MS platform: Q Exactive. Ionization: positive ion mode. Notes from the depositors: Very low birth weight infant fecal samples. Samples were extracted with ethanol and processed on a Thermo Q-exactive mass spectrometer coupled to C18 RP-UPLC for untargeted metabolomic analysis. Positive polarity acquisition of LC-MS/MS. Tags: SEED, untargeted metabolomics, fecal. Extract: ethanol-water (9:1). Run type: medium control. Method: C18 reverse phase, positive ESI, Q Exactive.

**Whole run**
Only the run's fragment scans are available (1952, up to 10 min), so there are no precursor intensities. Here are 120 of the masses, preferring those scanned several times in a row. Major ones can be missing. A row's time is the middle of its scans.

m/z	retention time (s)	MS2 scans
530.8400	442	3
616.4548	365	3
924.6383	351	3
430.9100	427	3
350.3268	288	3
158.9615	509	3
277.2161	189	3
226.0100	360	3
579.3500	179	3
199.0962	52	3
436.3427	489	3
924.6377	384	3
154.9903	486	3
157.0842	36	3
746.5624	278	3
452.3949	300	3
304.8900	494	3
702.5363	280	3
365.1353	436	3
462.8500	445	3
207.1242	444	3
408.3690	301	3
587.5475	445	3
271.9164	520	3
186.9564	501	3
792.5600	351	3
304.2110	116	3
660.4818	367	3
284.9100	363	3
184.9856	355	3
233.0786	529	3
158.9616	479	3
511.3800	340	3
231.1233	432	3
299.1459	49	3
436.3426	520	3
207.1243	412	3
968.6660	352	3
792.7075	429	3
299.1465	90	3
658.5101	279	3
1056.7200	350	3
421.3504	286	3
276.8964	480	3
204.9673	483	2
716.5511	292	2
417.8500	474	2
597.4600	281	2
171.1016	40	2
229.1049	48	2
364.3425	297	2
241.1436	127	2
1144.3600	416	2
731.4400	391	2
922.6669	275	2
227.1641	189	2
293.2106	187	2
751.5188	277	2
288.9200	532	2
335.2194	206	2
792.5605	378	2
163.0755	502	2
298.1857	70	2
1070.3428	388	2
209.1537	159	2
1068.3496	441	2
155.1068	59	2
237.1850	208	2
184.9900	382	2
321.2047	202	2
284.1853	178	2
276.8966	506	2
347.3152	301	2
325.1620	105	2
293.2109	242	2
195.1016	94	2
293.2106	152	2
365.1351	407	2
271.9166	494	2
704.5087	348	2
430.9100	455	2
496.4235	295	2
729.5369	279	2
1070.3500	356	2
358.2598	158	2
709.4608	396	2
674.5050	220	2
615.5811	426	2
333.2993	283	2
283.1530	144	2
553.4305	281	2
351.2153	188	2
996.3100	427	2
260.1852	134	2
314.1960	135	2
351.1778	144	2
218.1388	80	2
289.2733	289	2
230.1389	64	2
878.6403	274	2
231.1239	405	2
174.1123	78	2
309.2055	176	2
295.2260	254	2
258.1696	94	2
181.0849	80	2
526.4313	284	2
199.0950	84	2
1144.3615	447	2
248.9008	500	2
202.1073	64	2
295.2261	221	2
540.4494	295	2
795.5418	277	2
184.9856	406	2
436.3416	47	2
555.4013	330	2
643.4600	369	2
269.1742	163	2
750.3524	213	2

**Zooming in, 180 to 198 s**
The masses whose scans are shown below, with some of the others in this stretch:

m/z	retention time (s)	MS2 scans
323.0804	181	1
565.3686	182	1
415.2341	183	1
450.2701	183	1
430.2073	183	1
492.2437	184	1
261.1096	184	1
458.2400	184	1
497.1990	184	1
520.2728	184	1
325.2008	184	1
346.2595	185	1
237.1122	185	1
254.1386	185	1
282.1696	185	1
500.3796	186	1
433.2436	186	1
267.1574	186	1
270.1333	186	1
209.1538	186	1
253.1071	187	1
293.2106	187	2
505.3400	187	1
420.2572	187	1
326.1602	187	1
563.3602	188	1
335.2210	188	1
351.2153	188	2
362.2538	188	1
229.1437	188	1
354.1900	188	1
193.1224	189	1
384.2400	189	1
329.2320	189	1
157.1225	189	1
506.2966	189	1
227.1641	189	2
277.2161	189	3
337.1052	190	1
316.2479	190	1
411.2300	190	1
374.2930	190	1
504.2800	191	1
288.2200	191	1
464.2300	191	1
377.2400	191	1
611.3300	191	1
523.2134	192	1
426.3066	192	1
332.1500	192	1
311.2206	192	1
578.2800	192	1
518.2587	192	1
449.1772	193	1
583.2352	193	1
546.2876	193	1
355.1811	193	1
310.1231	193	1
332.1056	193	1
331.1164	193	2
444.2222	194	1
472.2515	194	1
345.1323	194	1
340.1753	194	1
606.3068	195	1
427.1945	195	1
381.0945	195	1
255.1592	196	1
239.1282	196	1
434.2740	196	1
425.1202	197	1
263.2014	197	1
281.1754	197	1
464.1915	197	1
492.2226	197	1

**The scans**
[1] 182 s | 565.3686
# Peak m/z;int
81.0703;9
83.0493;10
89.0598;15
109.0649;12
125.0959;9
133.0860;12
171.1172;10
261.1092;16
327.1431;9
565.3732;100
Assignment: Fragments with one fitting formula: 171.1172 C13H15+, 89.0598 C4H9O2+, 81.0703 C6H9+. Possible markers: 89.0598 (polyethylene glycol unit). Candidate ion formulas, none certain: C27H53N2O10+ 0.13; C30H54NaO8+ 0.09. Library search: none.

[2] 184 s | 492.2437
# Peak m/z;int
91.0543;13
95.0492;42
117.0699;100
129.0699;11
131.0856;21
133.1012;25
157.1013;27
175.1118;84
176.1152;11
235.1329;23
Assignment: Ion C22H38NO11+, likely [M+NH4]+ of C22H34O11; structure open. (p = 0.88).
Fragment ions: 91.0543 = C7H7+; 95.0492 = C6H7O+; 117.0699 = C9H9+; 129.0699 = C10H9+; 131.0856 = C10H11+; 133.1012 = C10H13+; 157.1013 = C12H13+; 175.1118 = C12H15O+; 235.1329 = C14H19O3+

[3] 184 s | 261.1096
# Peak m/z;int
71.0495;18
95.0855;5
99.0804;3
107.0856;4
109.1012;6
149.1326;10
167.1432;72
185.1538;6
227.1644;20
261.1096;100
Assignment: Tentative composition C13H18NaO4+. Another ion of the same compound would help confirm this.

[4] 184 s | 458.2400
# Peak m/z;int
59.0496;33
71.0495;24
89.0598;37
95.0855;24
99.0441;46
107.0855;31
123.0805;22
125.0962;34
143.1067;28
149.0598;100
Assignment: Ion C22H36NO9+, likely [M+NH4]+ of C22H32O9; structure open. This scan alone may not settle the call. (p = 0.82).
Fragment ions: 59.0496 = C3H7O+; 71.0495 = C4H7O+; 89.0598 = C4H9O2+; 95.0855 = C7H11+; 99.0441 = C5H7O2+; 107.0855 = C8H11+; 123.0805 = C8H11O+; 125.0962 = C8H13O+; 143.1067 = C8H15O2+; 149.0598 = C9H9O2+

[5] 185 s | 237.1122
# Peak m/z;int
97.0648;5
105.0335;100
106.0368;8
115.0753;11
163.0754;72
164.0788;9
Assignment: Ion C13H17O4+, likely [M+H]+ of C13H16O4; structure open. (p = 0.87). Likely class: Benzene and substituted derivatives. This scan alone may not settle the call.
Fragment ions: 97.0648 = C6H9O+; 105.0335 = C7H5O+; 115.0753 = C6H11O2+; 163.0754 = C10H11O2+

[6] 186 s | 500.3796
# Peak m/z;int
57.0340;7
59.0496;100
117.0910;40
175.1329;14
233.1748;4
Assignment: [M+NH4]+ of C24H50O9, probably PPG (8), CC(O)COC(C)COC(C)COC(C)COC(C)COC(C)COC(C)COC(C)CO. (p = 0.72). Likely class: Organooxygen compounds.
Ranked candidates for C24H50O9 [M+NH4]+: PPG (8), CC(O)COC(C)COC(C)COC(C)COC(C)COC(C)COC(C)COC(C)CO, p=0.72; CC(O)COC(C)COC(C)COC(C)COCC(C)OCC(C)OCC(C)OCC(C)O, p=0.06; none of these, p=0.22
Fragment ions: 57.0340 = C3H5O+; 59.0496 = C3H7O+; 117.0910 = C6H13O2+; 175.1329 = C9H19O3+; 233.1748 = C12H25O4+

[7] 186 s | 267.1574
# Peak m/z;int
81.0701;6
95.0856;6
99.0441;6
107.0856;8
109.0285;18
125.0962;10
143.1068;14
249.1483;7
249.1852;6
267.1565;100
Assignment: Candidate ion formulas, none certain: C15H23O4+ 0.75. Assuming C15H23O4+: assigned product ions: 249.1483 C15H21O3+, 143.1068 C8H15O2+, 125.0962 C8H13O+, 109.0285 C6H5O2+, 107.0856 C8H11+, 99.0441 C5H7O2+, 95.0856 C7H11+, 81.0701 C6H9+. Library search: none. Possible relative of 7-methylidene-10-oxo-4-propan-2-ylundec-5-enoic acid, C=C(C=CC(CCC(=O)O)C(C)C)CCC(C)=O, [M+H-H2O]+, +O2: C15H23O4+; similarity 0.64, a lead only.

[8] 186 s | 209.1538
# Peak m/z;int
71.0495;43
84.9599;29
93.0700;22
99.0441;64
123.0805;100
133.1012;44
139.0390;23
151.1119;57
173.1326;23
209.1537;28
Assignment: Ion C13H21O2+, likely [M+H]+ of C13H20O2; structure open. (p = 0.79).
Ranked candidates for C13H20O2 [M+H]+: CC(=O)C=CC12OC1(C)CCCC2(C)C, p=0.11; 3,5,5-trimethyl-4-(3-oxobutyl)cyclohex-2-en-1-one, CC(=O)CCC1C(C)=CC(=O)CC1(C)C, p=0.09; none of these, p=0.80
Fragment ions: 71.0495 = C4H7O+; 93.0700 = C7H9+; 99.0441 = C5H7O2+; 123.0805 = C8H11O+; 133.1012 = C10H13+; 151.1119 = C10H15O+; 173.1326 = C13H17+; 209.1537 = C13H21O2+ precursor

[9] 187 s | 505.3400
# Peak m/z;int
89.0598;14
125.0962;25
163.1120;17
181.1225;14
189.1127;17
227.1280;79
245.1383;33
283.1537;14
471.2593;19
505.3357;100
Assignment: Fragments with one fitting formula: 89.0598 C4H9O2+. Possible markers: 89.0598 (polyethylene glycol unit). Formula: undetermined. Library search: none.

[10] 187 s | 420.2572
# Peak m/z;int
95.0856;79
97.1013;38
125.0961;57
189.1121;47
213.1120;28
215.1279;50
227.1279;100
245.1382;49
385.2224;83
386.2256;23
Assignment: Tentative composition C20H38NO8+. This scan alone may not settle the call. (p = 0.70).
Fragment ions: 95.0856 = C7H11+; 97.1013 = C7H13+; 125.0961 = C8H13O+; 189.1121 = C9H17O4+; 213.1120 = C11H17O4+; 215.1279 = C11H19O4+; 227.1279 = C12H19O4+; 245.1382 = C12H21O5+; 385.2224 = C20H33O7+

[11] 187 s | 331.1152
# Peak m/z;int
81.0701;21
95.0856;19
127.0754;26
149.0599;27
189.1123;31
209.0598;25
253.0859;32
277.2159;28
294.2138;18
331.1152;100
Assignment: Fragments with one fitting formula: 95.0856 C7H11+, 81.0701 C6H9+. Formula: undetermined. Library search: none.

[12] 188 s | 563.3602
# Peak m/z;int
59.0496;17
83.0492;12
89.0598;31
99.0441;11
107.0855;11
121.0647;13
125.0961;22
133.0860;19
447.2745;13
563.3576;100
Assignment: Fragments with one fitting formula: 107.0855 C8H11+, 89.0598 C4H9O2+, 59.0496 C3H7O+. Possible markers: 89.0598 (polyethylene glycol unit). Candidate ion formulas, none certain: C32H51O8+ 0.21. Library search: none.

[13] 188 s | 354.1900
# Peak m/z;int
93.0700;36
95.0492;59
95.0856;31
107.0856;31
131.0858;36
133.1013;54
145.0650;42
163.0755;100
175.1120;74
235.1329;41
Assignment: Composition C18H28NO6+; not identified further. This scan alone may not settle the call. (p = 0.91).
Fragment ions: 93.0700 = C7H9+; 95.0492 = C6H7O+; 95.0856 = C7H11+; 107.0856 = C8H11+; 131.0858 = C10H11+; 133.1013 = C10H13+; 145.0650 = C10H9O+; 163.0755 = C10H11O2+; 175.1120 = C12H15O+; 235.1329 = C14H19O3+

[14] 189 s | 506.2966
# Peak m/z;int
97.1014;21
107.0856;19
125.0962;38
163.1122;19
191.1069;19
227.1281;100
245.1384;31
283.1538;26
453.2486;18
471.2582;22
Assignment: Ion C24H44NO10+, likely [M+NH4]+ of C24H40O10; structure open. (p = 0.85).
Fragment ions: 97.1014 = C7H13+; 107.0856 = C8H11+; 125.0962 = C8H13O+; 163.1122 = C11H15O+; 191.1069 = C12H15O2+; 227.1281 = C12H19O4+; 245.1384 = C12H21O5+; 283.1538 = C15H23O5+; 453.2486 = C24H37O8+; 471.2582 = C24H39O9+

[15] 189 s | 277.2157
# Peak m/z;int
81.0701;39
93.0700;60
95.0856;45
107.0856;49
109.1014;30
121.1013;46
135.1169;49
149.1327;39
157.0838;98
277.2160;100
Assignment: Composition C18H29O2+; not identified further. (p = 1.00). Likely class: Fatty Acyls.
Fragment ions: 81.0701 = C6H9+; 93.0700 = C7H9+; 95.0856 = C7H11+; 107.0856 = C8H11+; 109.1014 = C8H13+; 121.1013 = C9H13+; 135.1169 = C10H15+; 149.1327 = C11H17+; 277.2160 = C18H29O2+ precursor

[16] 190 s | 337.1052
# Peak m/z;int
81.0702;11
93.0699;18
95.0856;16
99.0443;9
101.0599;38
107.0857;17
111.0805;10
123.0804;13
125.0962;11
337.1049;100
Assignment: Tentative composition C15H22KO6+. This scan alone may not settle the call. (p = 0.84).
Fragment ions: 81.0702 = C6H9+; 93.0699 = C7H9+; 95.0856 = C7H11+; 99.0443 = C5H7O2+; 101.0599 = C5H9O2+; 107.0857 = C8H11+; 111.0805 = C7H11O+; 123.0804 = C8H11O+; 125.0962 = C8H13O+; 337.1049 = C15H22KO6+ precursor

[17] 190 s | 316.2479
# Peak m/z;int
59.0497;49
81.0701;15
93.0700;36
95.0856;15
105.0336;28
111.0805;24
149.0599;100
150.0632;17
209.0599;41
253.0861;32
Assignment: Tentative composition C17H34NO4+. This scan alone may not settle the call. (p = 0.83).
Fragment ions: 59.0497 = C3H7O+; 81.0701 = C6H9+; 93.0700 = C7H9+; 95.0856 = C7H11+; 105.0336 = C7H5O+; 111.0805 = C7H11O+; 149.0599 = C9H9O2+

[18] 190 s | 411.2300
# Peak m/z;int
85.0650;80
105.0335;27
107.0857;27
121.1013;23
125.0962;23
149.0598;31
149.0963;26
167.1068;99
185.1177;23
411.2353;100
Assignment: Fragments with one fitting formula: 121.1013 C9H13+, 107.0857 C8H11+. Candidate ion formulas, none certain: C22H36O5P+ 0.10. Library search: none.

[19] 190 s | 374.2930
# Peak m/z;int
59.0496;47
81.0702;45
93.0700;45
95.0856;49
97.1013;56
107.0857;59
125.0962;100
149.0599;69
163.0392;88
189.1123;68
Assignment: Fragments with one fitting formula: 107.0857 C8H11+, 97.1013 C7H13+, 95.0856 C7H11+, 93.0700 C7H9+, 81.0702 C6H9+, 59.0496 C3H7O+. Formula: undetermined. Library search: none.

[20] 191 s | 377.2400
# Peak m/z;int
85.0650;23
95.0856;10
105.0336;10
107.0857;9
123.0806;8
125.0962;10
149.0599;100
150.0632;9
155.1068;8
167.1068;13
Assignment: Fragments with one fitting formula: 107.0857 C8H11+, 95.0856 C7H11+. Candidate ion formulas, none certain: C16H33N4O6+ 0.16. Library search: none.

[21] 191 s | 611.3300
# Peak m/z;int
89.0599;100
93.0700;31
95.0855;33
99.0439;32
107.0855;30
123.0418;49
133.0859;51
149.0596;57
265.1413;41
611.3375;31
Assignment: Fragments with one fitting formula: 107.0855 C8H11+, 95.0855 C7H11+, 93.0700 C7H9+, 89.0599 C4H9O2+. Possible markers: 89.0599 (polyethylene glycol unit). Formula: undetermined. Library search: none.

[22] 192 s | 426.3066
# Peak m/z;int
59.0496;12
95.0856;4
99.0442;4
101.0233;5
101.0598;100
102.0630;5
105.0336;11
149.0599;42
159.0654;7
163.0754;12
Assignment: Ion C20H44NO8+, likely [M+NH4]+ of C20H40O8; structure open. This scan alone may not settle the call. (p = 0.83).
Ranked candidates for C20H40O8 [M+NH4]+: CC(=O)OCC(C)OCC(C)OCC(C)OCC(C)OCC(C)OCC(C)O (in silico), p=0.09; CC(=O)OC(C)COC(C)COC(C)COC(C)COC(C)COC(C)CO (in silico), p=0.03; none of these, p=0.88
Fragment ions: 59.0496 = C3H7O+; 95.0856 = C7H11+; 99.0442 = C5H7O2+; 101.0233 = C4H5O3+; 101.0598 = C5H9O2+; 105.0336 = C7H5O+; 149.0599 = C9H9O2+; 159.0654 = C7H11O4+; 163.0754 = C10H11O2+

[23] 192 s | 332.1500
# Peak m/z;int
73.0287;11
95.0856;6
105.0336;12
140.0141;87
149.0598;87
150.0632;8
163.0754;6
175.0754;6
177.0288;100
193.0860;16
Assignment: Tentative composition C18H22NO5+. (p = 0.76).
Fragment ions: 73.0287 = C3H5O2+; 95.0856 = C7H11+; 105.0336 = C7H5O+; 149.0598 = C9H9O2+; 163.0754 = C10H11O2+; 175.0754 = C11H11O2+; 193.0860 = C11H13O3+

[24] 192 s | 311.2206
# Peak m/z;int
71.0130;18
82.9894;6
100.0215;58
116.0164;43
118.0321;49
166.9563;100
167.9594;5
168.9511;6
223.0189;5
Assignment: Composition C18H31O4+; not identified further. This scan alone may not settle the call. Much of the strong signal is not assigned to this ion.

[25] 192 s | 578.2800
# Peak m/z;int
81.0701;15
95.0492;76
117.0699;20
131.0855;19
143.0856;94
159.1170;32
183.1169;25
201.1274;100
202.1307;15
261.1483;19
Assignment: Ion C26H44NO13+, likely [M+NH4]+ of C26H40O13; structure open. (p = 0.88).
Fragment ions: 81.0701 = C6H9+; 95.0492 = C6H7O+; 117.0699 = C9H9+; 131.0855 = C10H11+; 143.0856 = C11H11+; 159.1170 = C12H15+; 183.1169 = C14H15+; 201.1274 = C14H17O+; 261.1483 = C16H21O3+

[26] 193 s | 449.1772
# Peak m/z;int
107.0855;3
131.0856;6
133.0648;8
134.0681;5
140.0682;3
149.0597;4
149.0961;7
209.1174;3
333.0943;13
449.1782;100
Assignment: Tentative composition C21H30NaO9+. Another ion of the same compound would help confirm this. (p = 0.70).
Fragment ions: 107.0855 = C8H11+; 131.0856 = C10H11+; 133.0648 = C9H9O+; 149.0597 = C9H9O2+; 149.0961 = C10H13O+; 209.1174 = C12H17O3+; 333.0943 = C15H18NaO7+; 449.1782 = C21H30NaO9+ precursor

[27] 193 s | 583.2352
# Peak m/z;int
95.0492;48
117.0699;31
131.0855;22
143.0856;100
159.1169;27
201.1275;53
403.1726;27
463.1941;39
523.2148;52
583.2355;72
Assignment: Elutes with scan 25, and together they fit one molecule, C26H40O13, as [M+NH4]+ there and [M+Na]+ here. That would make the ion C26H40NaO13+.
Fragment ions: 95.0492 = C6H7O+; 117.0699 = C9H9+; 131.0855 = C10H11+; 143.0856 = C11H11+; 159.1169 = C12H15+; 201.1275 = C14H17O+; 403.1726 = C20H28NaO7+; 523.2148 = C24H36NaO11+; 583.2355 = C26H40NaO13+ precursor

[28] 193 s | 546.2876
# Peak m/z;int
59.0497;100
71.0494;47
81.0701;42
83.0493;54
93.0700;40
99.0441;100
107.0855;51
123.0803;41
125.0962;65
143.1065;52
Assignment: Tentative composition C24H45NNaO11+. Another ion of the same compound would help confirm this. (p = 0.72).
Fragment ions: 59.0497 = C3H7O+; 71.0494 = C4H7O+; 81.0701 = C6H9+; 83.0493 = C5H7O+; 93.0700 = C7H9+; 99.0441 = C5H7O2+; 107.0855 = C8H11+; 123.0803 = C8H11O+; 125.0962 = C8H13O+; 143.1065 = C8H15O2+

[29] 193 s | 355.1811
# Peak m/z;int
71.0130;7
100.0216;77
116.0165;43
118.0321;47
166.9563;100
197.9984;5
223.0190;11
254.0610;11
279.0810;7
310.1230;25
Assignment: Mass differences fit C2H7N to 310.1230. Fragments with one fitting formula: 71.0130 C3H3O2+. Formula: undetermined. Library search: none.

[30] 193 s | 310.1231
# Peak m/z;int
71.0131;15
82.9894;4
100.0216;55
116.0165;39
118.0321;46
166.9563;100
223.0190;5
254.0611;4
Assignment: Ion C12H25NO4PS+, likely [M+H]+ of C12H24NO4PS; structure open. (p = 0.82).
Fragment ions: 82.9894 = H4O3P+; 100.0216 = C4H6NS+; 116.0165 = C4H6NOS+; 118.0321 = C4H8NOS+; 166.9563 = C3H4O4PS+; 223.0190 = C7H12O4PS+; 254.0611 = C8H17NO4PS+

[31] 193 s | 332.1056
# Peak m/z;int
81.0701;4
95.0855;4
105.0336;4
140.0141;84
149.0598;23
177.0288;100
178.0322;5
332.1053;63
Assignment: Elutes with scan 30, and together they fit one molecule, C12H24NO4PS, as [M+H]+ there and [M+Na]+ here. The ion is then C12H24NNaO4PS+.
Fragment ions: 81.0701 = C6H9+; 95.0855 = C7H11+; 105.0336 = C7H5O+; 177.0288 = C4H11NaO4P+; 332.1053 = C12H24NNaO4PS+ precursor

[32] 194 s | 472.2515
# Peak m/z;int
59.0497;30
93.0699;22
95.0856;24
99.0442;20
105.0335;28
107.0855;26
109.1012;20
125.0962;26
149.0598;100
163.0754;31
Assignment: Fragments with one fitting formula: 109.1012 C8H13+, 107.0855 C8H11+, 95.0856 C7H11+, 93.0699 C7H9+, 59.0497 C3H7O+. Candidate ion formulas, none certain: C27H38NO4S+ 0.39. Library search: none.

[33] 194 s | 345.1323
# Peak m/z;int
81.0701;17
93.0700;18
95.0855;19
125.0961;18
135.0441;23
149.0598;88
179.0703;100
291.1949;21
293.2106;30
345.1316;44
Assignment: Tentative composition C17H22NaO6+. Another ion of the same compound would help confirm this. (p = 0.70).
Fragment ions: 81.0701 = C6H9+; 93.0700 = C7H9+; 95.0855 = C7H11+; 125.0961 = C8H13O+; 135.0441 = C8H7O2+; 149.0598 = C9H9O2+; 179.0703 = C10H11O3+; 345.1316 = C17H22NaO6+ precursor

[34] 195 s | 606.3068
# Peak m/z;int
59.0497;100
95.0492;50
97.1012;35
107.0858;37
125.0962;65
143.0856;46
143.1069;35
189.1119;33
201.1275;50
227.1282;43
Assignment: Fragments with one fitting formula: 143.0856 C11H11+, 107.0858 C8H11+, 97.1012 C7H13+, 59.0497 C3H7O+. Candidate ion formulas, none certain: C35H44NO8+ 0.10. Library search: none.

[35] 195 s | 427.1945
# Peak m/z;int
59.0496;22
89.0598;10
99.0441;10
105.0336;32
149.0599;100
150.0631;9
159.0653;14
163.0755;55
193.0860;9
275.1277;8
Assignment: Tentative composition C19H32NaO9+. The call may need more than this one scan. (p = 0.65).
Fragment ions: 59.0496 = C3H7O+; 89.0598 = C4H9O2+; 99.0441 = C5H7O2+; 105.0336 = C7H5O+; 149.0599 = C9H9O2+; 159.0653 = C7H11O4+; 163.0755 = C10H11O2+; 193.0860 = C11H13O3+; 275.1277 = C16H19O4+

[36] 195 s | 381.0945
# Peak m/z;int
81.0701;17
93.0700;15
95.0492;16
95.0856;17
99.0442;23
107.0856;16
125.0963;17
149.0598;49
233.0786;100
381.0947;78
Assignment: Tentative composition C19H18NaO7+. This scan alone may not settle the call. (p = 0.78).
Fragment ions: 81.0701 = C6H9+; 93.0700 = C7H9+; 95.0492 = C6H7O+; 95.0856 = C7H11+; 99.0442 = C5H7O2+; 107.0856 = C8H11+; 125.0963 = C8H13O+; 149.0598 = C9H9O2+; 233.0786 = C11H14NaO4+; 381.0947 = C19H18NaO7+ precursor

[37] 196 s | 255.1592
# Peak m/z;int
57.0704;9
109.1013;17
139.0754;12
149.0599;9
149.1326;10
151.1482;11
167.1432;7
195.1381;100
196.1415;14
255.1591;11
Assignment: Ion C14H23O4+, likely [M+H]+ of C14H22O4; structure open. (p = 0.89).
Fragment ions: 57.0704 = C4H9+; 109.1013 = C8H13+; 139.0754 = C8H11O2+; 149.1326 = C11H17+; 151.1482 = C11H19+; 167.1432 = C11H19O+; 195.1381 = C12H19O2+; 255.1591 = C14H23O4+ precursor

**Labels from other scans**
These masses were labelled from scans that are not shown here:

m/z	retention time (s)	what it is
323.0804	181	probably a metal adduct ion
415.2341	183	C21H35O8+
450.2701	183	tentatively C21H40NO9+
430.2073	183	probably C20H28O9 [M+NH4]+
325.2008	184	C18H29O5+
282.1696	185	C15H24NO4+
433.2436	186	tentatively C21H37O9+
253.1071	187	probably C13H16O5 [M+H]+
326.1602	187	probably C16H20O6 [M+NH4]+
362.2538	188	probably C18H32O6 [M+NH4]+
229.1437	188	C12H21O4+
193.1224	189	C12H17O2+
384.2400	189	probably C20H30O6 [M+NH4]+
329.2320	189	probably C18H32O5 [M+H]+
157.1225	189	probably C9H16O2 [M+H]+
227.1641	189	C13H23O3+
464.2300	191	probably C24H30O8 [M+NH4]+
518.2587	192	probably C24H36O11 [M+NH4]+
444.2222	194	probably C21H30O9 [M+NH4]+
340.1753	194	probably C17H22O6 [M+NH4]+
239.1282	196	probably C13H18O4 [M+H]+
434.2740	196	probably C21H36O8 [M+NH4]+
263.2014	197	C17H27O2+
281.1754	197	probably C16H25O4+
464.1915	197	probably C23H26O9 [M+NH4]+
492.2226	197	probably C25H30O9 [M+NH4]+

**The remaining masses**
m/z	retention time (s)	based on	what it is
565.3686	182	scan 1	unlabelled
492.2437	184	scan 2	probably C22H34O11 [M+NH4]+
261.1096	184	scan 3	tentatively C13H18NaO4+
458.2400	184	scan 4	probably C22H32O9 [M+NH4]+
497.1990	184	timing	probably [M+Na]+ of the molecule that gives 492.2437 (C22H34O11)
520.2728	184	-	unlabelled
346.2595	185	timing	probably [M+NH4]+ of the molecule that gives 329.2320 (C18H32O5)
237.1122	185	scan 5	probably C13H16O4 [M+H]+
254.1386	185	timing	probably [M+NH4]+ of the molecule that gives 237.1122 (C13H16O4)
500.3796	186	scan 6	likely PPG (8), C24H50O9 [M+NH4]+, usually a lab contaminant
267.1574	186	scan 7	unlabelled
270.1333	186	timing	probably [M+NH4]+ of the molecule that gives 253.1071 (C13H16O5)
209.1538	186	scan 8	probably C13H20O2 [M+H]+
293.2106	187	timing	probably [M+H-2H2O]+ of the molecule that gives 329.2320 (C18H32O5)
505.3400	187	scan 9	unlabelled
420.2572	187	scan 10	tentatively C20H38NO8+
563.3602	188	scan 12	unlabelled
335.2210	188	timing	probably [2M+Na]+ of the molecule that gives 157.1225 (C9H16O2)
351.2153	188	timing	probably [M+Na]+ of the molecule that gives 329.2320 (C18H32O5)
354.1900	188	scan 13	probably C18H28NO6+
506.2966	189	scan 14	probably C24H40O10 [M+NH4]+
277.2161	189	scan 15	C18H29O2+
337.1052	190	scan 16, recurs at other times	tentatively C15H22KO6+ (perhaps background, or a peak's tail)
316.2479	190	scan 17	tentatively C17H34NO4+
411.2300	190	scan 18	unlabelled
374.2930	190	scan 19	unlabelled
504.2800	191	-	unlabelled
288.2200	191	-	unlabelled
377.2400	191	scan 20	unlabelled
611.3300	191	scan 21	unlabelled
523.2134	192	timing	probably [M+Na]+ of the molecule that gives 518.2587 (C24H36O11)
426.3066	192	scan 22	probably C20H40O8 [M+NH4]+
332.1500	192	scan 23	tentatively C18H22NO5+
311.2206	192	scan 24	probably C18H31O4+ (the spectrum may be mixed)
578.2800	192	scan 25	probably C26H40O13 [M+NH4]+
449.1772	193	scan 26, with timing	probably [M+Na]+ of the molecule that gives 444.2222 (C21H30O9)
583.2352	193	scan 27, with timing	probably [M+Na]+ of the molecule that gives 578.2800 (C26H40O13)
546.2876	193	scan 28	tentatively C24H45NNaO11+
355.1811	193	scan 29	unlabelled
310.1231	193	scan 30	probably C12H24NO4PS [M+H]+
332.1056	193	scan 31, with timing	probably [M+Na]+ of the molecule that gives 310.1231 (C12H24NO4PS)
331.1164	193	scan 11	unlabelled
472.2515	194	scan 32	unlabelled
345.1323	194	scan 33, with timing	probably [M+Na]+ of the molecule that gives 340.1753 (C17H22O6)
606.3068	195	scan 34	unlabelled
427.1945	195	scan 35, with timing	tentatively C19H32NaO9+, though it may just be [M+H]+ of the molecule that gives 444.2222 (C21H30O9)
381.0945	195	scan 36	tentatively C19H18NaO7+
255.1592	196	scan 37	probably C14H22O4 [M+H]+
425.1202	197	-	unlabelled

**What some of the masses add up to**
- At 184 s, 2 masses probably come from one molecule, C22H34O11: 492.2437 [M+NH4]+ and 497.1990 [M+Na]+.
- At 185 s, 2 masses probably come from one molecule, C13H16O4: 237.1122 [M+H]+ and 254.1386 [M+NH4]+.
- At 187 s, 2 masses probably come from one molecule, C13H16O5: 253.1071 [M+H]+ and 270.1333 [M+NH4]+.
- At 189 s, 4 masses probably come from one molecule, C18H32O5: 329.2320 [M+H]+, 351.2153 [M+Na]+, 346.2595 [M+NH4]+ and 293.2106 [M+H-2H2O]+.
- At 189 s, 2 masses probably come from one molecule, C9H16O2: 157.1225 [M+H]+ and 335.2210 [2M+Na]+.
- At 192 s, 2 masses probably come from one molecule, C26H40O13: 578.2800 [M+NH4]+ and 583.2352 [M+Na]+.
- At 192 s, 2 masses probably come from one molecule, C24H36O11: 518.2587 [M+NH4]+ and 523.2134 [M+Na]+.
- At 193 s, 2 masses probably come from one molecule, C12H24NO4PS: 310.1231 [M+H]+ and 332.1056 [M+Na]+.
- At 194 s, 2 masses probably come from one molecule, C21H30O9: 444.2222 [M+NH4]+ and 449.1772 [M+Na]+.
- At 194 s, 2 masses probably come from one molecule, C17H22O6: 340.1753 [M+NH4]+ and 345.1323 [M+Na]+.